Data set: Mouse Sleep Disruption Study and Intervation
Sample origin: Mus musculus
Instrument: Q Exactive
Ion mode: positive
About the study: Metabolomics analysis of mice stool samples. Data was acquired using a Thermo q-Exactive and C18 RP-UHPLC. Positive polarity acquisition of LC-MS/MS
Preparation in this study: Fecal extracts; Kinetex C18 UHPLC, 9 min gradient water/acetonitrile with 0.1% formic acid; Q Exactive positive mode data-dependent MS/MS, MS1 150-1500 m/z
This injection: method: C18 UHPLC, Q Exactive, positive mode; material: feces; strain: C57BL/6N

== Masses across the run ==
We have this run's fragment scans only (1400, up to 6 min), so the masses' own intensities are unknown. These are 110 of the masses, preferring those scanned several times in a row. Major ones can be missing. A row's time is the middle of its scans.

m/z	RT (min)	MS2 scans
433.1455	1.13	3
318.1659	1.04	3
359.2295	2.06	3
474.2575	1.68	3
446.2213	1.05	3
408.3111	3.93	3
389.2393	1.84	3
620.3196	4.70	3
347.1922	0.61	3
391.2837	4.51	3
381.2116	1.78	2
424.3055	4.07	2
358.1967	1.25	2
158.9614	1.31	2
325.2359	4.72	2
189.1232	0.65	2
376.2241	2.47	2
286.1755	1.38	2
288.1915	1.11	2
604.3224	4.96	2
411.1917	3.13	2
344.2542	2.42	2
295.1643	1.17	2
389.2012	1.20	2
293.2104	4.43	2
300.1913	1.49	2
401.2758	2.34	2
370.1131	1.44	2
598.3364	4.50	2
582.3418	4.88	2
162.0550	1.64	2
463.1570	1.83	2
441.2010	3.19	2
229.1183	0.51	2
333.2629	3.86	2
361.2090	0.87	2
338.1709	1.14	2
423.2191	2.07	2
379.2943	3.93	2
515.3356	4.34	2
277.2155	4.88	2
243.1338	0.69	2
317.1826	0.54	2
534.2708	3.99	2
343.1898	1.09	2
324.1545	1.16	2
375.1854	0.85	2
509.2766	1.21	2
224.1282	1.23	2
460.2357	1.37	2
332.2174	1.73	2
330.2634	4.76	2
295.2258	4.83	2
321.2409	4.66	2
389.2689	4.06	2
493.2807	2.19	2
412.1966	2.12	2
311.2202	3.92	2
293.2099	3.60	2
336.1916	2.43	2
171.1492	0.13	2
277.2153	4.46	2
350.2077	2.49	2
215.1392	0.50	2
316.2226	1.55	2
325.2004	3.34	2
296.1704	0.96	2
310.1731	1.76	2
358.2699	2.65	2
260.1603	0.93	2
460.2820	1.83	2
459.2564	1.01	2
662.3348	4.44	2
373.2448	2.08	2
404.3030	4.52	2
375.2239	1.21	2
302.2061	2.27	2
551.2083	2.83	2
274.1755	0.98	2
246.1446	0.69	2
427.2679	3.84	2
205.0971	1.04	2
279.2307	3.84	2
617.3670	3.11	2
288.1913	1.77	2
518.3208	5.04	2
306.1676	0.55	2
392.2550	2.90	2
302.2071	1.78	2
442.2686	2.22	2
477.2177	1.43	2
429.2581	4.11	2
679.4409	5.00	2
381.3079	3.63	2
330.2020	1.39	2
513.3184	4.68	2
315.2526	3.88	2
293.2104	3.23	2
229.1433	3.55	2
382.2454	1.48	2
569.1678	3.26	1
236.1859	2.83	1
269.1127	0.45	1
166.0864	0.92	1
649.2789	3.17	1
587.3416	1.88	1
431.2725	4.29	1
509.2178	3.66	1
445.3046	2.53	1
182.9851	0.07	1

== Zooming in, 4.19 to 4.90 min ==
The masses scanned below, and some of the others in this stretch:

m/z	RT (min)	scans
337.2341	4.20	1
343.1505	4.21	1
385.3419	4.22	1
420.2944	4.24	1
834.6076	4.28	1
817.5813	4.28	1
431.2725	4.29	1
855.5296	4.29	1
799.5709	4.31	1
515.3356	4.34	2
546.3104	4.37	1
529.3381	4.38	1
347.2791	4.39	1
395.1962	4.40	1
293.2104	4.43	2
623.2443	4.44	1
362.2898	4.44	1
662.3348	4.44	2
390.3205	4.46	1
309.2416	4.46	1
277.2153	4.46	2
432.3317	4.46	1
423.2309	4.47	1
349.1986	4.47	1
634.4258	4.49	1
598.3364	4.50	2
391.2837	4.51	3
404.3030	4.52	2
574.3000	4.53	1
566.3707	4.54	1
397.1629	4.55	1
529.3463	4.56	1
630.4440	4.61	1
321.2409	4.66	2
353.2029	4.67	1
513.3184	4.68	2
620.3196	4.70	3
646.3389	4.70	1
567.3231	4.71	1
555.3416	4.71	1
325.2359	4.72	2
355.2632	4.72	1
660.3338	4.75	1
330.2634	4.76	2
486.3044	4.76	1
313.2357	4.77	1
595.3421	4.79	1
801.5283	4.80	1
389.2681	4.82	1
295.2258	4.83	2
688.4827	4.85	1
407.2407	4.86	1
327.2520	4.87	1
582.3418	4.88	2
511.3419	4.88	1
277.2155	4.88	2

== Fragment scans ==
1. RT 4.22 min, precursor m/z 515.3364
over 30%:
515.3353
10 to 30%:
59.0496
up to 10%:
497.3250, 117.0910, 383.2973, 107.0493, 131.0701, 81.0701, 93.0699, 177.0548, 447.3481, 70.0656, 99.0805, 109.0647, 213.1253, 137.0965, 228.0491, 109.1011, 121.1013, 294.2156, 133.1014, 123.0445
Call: Neutral losses: H2O to 497.3250. Low-mass fragments fit 137.0965 C9H13O+, 133.1014 C10H13+, 123.0445 C7H7O2+, 121.1013 C9H13+, 109.1011 C8H13+, 93.0699 C7H9+, 81.0701 C6H9+, 70.0656 C4H8N+, 59.0496 C3H7O+. No formula scored well. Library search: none.

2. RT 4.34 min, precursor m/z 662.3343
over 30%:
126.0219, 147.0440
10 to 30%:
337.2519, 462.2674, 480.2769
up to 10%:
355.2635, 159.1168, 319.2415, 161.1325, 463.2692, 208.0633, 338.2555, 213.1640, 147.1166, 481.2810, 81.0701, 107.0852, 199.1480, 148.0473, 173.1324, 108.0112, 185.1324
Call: C35H52NO9S+; most likely C35H51NO9S as [M+H]+. No structure assigned. Likely class: Steroids and steroid derivatives.
Peak assignments:
126.0219: C2H8NO3S+
147.0440: C9H7O2+
159.1168: C12H15+
161.1325: C12H17+
319.2415: C24H31+
337.2519: C24H33O+
355.2635: C24H35O2+

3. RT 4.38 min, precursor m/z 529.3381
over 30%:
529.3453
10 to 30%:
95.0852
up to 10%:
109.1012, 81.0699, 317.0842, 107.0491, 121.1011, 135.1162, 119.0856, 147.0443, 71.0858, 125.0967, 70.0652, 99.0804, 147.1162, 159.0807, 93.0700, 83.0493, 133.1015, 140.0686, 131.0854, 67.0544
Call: Low-mass fragments fit 147.1162 C11H15+, 135.1162 C10H15+, 133.1015 C10H13+, 131.0854 C10H11+, 125.0967 C8H13O+, 121.1011 C9H13+, 119.0856 C9H11+, 109.1012 C8H13+, 95.0852 C7H11+, 93.0700 C7H9+, 81.0699 C6H9+, 71.0858 C5H11+, 70.0652 C4H8N+, 67.0544 C5H7+. No formula scored well. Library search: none.

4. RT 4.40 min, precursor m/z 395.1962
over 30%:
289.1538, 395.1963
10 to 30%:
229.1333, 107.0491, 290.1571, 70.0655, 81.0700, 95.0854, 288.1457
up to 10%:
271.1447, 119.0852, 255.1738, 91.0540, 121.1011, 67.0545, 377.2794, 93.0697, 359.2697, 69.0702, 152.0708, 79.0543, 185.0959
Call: Low-mass fragments fit 121.1011 C9H13+, 119.0852 C9H11+, 95.0854 C7H11+, 93.0697 C7H9+, 91.0540 C7H7+, 81.0700 C6H9+, 79.0543 C6H7+, 70.0655 C4H8N+, 69.0702 C5H9+, 67.0545 C5H7+. Tentative formulas, best first: C23H27N2O4+ 0.41. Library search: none.

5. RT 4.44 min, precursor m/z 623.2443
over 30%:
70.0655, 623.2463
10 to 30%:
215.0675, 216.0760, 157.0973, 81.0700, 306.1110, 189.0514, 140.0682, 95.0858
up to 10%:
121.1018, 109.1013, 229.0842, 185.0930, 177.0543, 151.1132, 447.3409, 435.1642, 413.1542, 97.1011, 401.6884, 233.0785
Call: Low-mass fragments fit 121.1018 C9H13+, 109.1013 C8H13+, 97.1011 C7H13+, 95.0858 C7H11+, 81.0700 C6H9+, 70.0655 C4H8N+. No formula scored well. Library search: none.

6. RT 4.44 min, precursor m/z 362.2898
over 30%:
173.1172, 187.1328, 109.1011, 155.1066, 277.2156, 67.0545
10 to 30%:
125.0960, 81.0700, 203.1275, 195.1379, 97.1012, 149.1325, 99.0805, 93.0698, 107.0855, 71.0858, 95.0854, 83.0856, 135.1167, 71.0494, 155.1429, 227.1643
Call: Likely the lipid FA 19:1;O3 (C19H36O5, [M+NH4]+).
Peak assignments:
67.0545: C5H7+
71.0494: C4H7O+
71.0858: C5H11+
81.0700: C6H9+
83.0856: C6H11+
93.0698: C7H9+
95.0854: C7H11+
97.1012: C7H13+
99.0805: C6H11O+
107.0855: C8H11+
109.1011: C8H13+
125.0960: C8H13O+
135.1167: C10H15+
149.1325: C11H17+
155.1066: C9H15O2+
155.1429: C10H19O+
173.1172: C9H17O3+
187.1328: C10H19O3+
195.1379: C12H19O2+
203.1275: C10H19O4+
277.2156: C18H29O2+

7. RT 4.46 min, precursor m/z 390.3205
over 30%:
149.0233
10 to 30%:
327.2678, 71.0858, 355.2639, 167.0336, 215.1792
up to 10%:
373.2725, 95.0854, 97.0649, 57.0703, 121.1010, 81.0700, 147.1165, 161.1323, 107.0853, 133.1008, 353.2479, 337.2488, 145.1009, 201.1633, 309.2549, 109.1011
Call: Composition C21H44NO5+; not identified further. A better scan would help confirm this.

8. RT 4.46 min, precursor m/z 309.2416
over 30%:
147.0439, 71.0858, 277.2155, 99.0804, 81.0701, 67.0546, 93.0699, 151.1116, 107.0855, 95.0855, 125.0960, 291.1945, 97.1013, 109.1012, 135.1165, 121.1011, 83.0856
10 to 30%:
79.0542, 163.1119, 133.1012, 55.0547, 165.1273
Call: Comes out with scan 6, and the two masses fit one molecule, C19H36O5, as [M+NH4]+ there and [M+H-2H2O]+ here. So this ion is probably C19H33O3+.
Peak assignments:
55.0547: C4H7+
67.0546: C5H7+
71.0858: C5H11+
79.0542: C6H7+
81.0701: C6H9+
83.0856: C6H11+
93.0699: C7H9+
95.0855: C7H11+
97.1013: C7H13+
99.0804: C6H11O+
107.0855: C8H11+
109.1012: C8H13+
121.1011: C9H13+
125.0960: C8H13O+
133.1012: C10H13+
135.1165: C10H15+
151.1116: C10H15O+
163.1119: C11H15O+
165.1273: C11H17O+
277.2155: C18H29O2+ (CH4O lost)

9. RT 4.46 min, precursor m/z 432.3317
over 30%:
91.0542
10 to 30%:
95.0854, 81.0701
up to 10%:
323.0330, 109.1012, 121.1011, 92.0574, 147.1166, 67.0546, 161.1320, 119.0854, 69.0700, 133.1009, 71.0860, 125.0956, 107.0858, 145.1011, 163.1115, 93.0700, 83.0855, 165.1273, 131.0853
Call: Low-mass fragments fit 147.1166 C11H15+, 121.1011 C9H13+, 109.1012 C8H13+, 95.0854 C7H11+, 91.0542 C7H7+, 81.0701 C6H9+, 67.0546 C5H7+. Tentative formulas, best first: C23H46NO6+ 0.45. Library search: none.

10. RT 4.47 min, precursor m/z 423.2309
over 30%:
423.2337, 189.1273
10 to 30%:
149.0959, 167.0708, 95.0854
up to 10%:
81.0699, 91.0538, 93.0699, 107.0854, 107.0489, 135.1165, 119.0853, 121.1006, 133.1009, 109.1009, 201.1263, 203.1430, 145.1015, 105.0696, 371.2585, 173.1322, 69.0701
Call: Low-mass fragments fit 173.1322 C13H17+, 145.1015 C11H13+, 135.1165 C10H15+, 133.1009 C10H13+, 121.1006 C9H13+, 119.0853 C9H11+, 109.1009 C8H13+, 107.0854 C8H11+, 105.0696 C8H9+, 95.0854 C7H11+, 93.0699 C7H9+, 91.0538 C7H7+, 81.0699 C6H9+, 69.0701 C5H9+. Tentative formulas, best first: C23H36O5P+ 0.10; C22H35N2O4S+ 0.09. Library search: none.

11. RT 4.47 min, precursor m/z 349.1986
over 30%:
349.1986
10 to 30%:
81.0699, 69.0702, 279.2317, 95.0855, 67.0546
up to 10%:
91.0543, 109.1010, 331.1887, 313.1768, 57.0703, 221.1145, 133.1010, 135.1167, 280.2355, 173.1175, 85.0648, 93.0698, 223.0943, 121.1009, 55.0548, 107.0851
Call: C18H30NaO5+; most likely C18H30O5 as [M+Na]+. No structure assigned. A better scan would help confirm this.
Peak assignments:
55.0548: C4H7+
57.0703: C4H9+
67.0546: C5H7+
69.0702: C5H9+
81.0699: C6H9+
85.0648: C5H9O+
91.0543: C7H7+
93.0698: C7H9+
95.0855: C7H11+
107.0851: C8H11+
109.1010: C8H13+
121.1009: C9H13+
133.1010: C10H13+
135.1167: C10H15+
173.1175: C9H17O3+
221.1145: C11H18NaO3+
223.0943: C10H16NaO4+
331.1887: C18H28NaO4+ (H2O lost)
349.1986: precursor

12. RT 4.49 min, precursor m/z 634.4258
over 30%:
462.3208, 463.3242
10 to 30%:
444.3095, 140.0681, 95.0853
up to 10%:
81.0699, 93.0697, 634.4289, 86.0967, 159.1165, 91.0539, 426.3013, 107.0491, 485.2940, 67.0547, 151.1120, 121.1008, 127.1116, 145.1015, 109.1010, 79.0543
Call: Low-mass fragments fit 159.1165 C12H15+, 145.1015 C11H13+, 121.1008 C9H13+, 95.0853 C7H11+, 93.0697 C7H9+, 91.0539 C7H7+, 86.0967 C5H12N+, 81.0699 C6H9+, 67.0547 C5H7+. No formula scored well. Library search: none.

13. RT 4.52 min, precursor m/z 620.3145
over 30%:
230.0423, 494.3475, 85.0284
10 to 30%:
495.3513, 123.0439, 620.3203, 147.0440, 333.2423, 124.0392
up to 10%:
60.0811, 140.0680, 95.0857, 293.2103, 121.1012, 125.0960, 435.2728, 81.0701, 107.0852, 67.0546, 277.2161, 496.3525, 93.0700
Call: Low-mass fragments fit 95.0857 C7H11+, 85.0284 C4H5O2+, 60.0811 C3H10N+. Tentative formulas, best first: C29H51NO11P+ 0.09. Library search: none.

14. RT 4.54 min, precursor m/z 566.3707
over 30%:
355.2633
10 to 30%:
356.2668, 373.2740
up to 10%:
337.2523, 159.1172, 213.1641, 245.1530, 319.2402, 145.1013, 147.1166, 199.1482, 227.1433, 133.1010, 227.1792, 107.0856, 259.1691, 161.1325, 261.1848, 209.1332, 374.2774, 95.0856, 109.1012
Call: C31H52NO8+; most likely C31H48O8 as [M+NH4]+. No structure assigned. Likely class: Steroids and steroid derivatives.
Peak assignments:
159.1172: C12H15+
213.1641: C16H21+
245.1530: C16H21O2+
355.2633: C24H35O2+
373.2740: C24H37O3+

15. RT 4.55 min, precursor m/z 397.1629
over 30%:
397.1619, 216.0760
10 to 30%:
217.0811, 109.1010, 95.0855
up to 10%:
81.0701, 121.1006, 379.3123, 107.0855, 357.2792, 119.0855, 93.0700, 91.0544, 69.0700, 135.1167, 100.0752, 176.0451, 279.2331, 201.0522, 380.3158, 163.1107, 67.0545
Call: C21H26NaO6+; most likely C21H26O6 as [M+Na]+. No structure assigned.
Peak assignments:
67.0545: C5H7+
69.0700: C5H9+
81.0701: C6H9+
91.0544: C7H7+
93.0700: C7H9+
95.0855: C7H11+
107.0855: C8H11+
109.1010: C8H13+
119.0855: C9H11+
121.1006: C9H13+
135.1167: C10H15+
163.1107: C11H15O+
201.0522: C10H10NaO3+
216.0760: C11H13NaO3+•
397.1619: precursor
Candidates for C21H26O6 [M+Na]+, with the chance of each:
C=CCc1cc(OC)c(OC(C)C(O)c2ccc(O)c(OC)c2)c(OC)c1 39%
C=CCc1cc(OC)c(OC(C)C(O)c2cc(O)cc(OC)c2)c(OC)c1 4%
not listed 57%

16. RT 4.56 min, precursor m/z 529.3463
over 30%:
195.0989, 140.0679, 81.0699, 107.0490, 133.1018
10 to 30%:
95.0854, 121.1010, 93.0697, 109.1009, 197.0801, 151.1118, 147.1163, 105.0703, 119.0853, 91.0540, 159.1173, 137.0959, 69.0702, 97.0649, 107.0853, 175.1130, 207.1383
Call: Low-mass fragments fit 159.1173 C12H15+, 147.1163 C11H15+, 133.1018 C10H13+, 121.1010 C9H13+, 119.0853 C9H11+, 109.1009 C8H13+, 107.0853 C8H11+, 105.0703 C8H9+, 95.0854 C7H11+, 93.0697 C7H9+, 91.0540 C7H7+, 81.0699 C6H9+, 69.0702 C5H9+. No formula scored well. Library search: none.

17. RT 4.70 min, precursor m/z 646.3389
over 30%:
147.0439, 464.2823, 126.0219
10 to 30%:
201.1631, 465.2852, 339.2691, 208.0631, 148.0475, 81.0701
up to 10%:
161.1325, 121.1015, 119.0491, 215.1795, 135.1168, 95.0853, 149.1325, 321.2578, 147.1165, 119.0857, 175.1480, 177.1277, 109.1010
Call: Low-mass fragments fit 161.1325 C12H17+, 149.1325 C11H17+, 147.1165 C11H15+, 135.1168 C10H15+, 121.1015 C9H13+, 119.0857 C9H11+, 109.1010 C8H13+, 95.0853 C7H11+, 81.0701 C6H9+. No formula scored well. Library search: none.

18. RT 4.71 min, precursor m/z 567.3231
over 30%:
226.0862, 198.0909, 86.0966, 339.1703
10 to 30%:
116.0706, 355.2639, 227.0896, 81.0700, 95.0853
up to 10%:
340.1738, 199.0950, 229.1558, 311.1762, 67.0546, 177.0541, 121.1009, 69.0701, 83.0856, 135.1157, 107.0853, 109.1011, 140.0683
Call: Low-mass fragments fit 121.1009 C9H13+, 116.0706 C5H10NO2+, 107.0853 C8H11+, 95.0853 C7H11+, 86.0966 C5H12N+, 83.0856 C6H11+, 81.0700 C6H9+, 69.0701 C5H9+, 67.0546 C5H7+. No formula scored well. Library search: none.

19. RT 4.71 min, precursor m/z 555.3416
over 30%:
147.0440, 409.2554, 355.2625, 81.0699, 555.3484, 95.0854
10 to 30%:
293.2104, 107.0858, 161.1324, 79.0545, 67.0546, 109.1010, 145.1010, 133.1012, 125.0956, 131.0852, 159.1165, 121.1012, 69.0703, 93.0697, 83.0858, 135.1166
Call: Low-mass fragments fit 161.1324 C12H17+, 159.1165 C12H15+, 145.1010 C11H13+, 135.1166 C10H15+, 133.1012 C10H13+, 131.0852 C10H11+, 121.1012 C9H13+, 109.1010 C8H13+, 107.0858 C8H11+, 95.0854 C7H11+, 93.0697 C7H9+, 83.0858 C6H11+, 81.0699 C6H9+, 79.0545 C6H7+, 69.0703 C5H9+, 67.0546 C5H7+. Tentative formulas, best first: C30H52O7P+ 0.17; C32H47N2O6+ 0.15. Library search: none.

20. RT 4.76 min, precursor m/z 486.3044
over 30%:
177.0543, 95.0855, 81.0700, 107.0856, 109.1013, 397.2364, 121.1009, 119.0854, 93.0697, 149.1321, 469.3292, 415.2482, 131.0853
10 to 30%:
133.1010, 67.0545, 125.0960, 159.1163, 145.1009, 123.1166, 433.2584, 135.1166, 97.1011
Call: Best ion formula, uncertain: C25H44NO8+.
Peak assignments:
67.0545: C5H7+
81.0700: C6H9+
93.0697: C7H9+
95.0855: C7H11+
97.1011: C7H13+
107.0856: C8H11+
109.1013: C8H13+
119.0854: C9H11+
121.1009: C9H13+
123.1166: C9H15+
125.0960: C8H13O+
131.0853: C10H11+
133.1010: C10H13+
135.1166: C10H15+
145.1009: C11H13+
149.1321: C11H17+
159.1163: C12H15+
177.0543: C10H9O3+
397.2364: C25H33O4+
415.2482: C25H35O5+
433.2584: C25H37O6+ (2 H2O + NH3 lost)

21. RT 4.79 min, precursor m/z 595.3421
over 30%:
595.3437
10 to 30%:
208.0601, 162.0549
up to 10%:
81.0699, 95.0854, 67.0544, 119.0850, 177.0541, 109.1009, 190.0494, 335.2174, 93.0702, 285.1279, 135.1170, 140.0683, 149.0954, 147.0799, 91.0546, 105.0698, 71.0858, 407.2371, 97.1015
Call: Low-mass fragments fit 135.1170 C10H15+, 119.0850 C9H11+, 109.1009 C8H13+, 105.0698 C8H9+, 97.1015 C7H13+, 95.0854 C7H11+, 93.0702 C7H9+, 91.0546 C7H7+, 81.0699 C6H9+, 71.0858 C5H11+, 67.0544 C5H7+. No formula scored well. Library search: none.

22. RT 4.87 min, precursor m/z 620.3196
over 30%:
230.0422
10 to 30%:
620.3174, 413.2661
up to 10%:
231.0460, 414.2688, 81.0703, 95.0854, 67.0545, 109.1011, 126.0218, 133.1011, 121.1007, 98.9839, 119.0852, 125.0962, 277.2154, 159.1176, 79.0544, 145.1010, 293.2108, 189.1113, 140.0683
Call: Best ion formula, uncertain: C33H50NO8S+. A better scan would help confirm this.
Peak assignments:
81.0703: C6H9+
230.0422: C9H10O7+•
413.2661: C26H37O4+
620.3174: precursor

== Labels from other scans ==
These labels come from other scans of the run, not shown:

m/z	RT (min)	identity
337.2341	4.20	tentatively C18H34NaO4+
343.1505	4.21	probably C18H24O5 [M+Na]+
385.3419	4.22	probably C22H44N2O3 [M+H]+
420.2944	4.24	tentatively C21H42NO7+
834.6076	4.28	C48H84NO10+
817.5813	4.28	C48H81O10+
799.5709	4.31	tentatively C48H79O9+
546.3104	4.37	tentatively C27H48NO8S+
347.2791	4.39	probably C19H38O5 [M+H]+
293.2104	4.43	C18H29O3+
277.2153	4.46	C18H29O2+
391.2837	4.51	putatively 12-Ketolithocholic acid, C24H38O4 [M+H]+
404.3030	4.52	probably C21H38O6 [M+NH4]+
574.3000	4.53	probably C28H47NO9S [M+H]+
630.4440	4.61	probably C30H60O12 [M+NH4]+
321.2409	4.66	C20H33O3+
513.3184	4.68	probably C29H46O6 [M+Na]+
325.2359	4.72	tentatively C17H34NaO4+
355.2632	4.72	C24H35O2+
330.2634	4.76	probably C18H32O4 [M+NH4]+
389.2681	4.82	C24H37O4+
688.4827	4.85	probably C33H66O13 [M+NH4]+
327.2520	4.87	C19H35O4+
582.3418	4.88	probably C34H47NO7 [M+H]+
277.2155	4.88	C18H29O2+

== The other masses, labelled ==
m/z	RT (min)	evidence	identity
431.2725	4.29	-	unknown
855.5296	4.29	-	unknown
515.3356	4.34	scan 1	unknown
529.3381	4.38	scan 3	unknown
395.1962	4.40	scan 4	unknown
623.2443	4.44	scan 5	unknown
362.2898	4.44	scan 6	likely FA 19:1;O3, C19H36O5 [M+NH4]+
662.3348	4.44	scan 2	probably C35H51NO9S [M+H]+
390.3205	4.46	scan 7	probably C21H44NO5+
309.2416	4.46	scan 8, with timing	probably [M+H-2H2O]+ of the molecule that gives 362.2898 (likely FA 19:1;O3)
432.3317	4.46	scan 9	unknown
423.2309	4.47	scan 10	unknown
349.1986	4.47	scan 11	probably C18H30O5 [M+Na]+
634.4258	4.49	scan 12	unknown
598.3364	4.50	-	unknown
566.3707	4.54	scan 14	probably C31H48O8 [M+NH4]+
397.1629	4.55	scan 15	probably C21H26O6 [M+Na]+
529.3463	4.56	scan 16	unknown
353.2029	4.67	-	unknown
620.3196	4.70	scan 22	tentatively C33H50NO8S+
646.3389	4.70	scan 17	unknown
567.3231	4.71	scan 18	unknown
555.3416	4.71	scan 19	unknown
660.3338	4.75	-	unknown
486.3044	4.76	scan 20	tentatively C25H44NO8+
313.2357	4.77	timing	probably [M+H]+ of the molecule that gives 330.2634 (C18H32O4)
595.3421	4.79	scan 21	unknown
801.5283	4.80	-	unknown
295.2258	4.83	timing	probably [M+H-H2O]+ of the molecule that gives 330.2634 (C18H32O4)
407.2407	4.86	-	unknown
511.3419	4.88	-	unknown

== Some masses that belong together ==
- At 4.44 min, 2 masses probably come from one molecule, likely FA 19:1;O3 (C19H36O5): 362.2898 [M+NH4]+ and 309.2416 [M+H-2H2O]+.
- At 4.76 min, 3 masses probably come from one molecule, C18H32O4: 330.2634 [M+NH4]+, 313.2357 [M+H]+ and 295.2258 [M+H-H2O]+.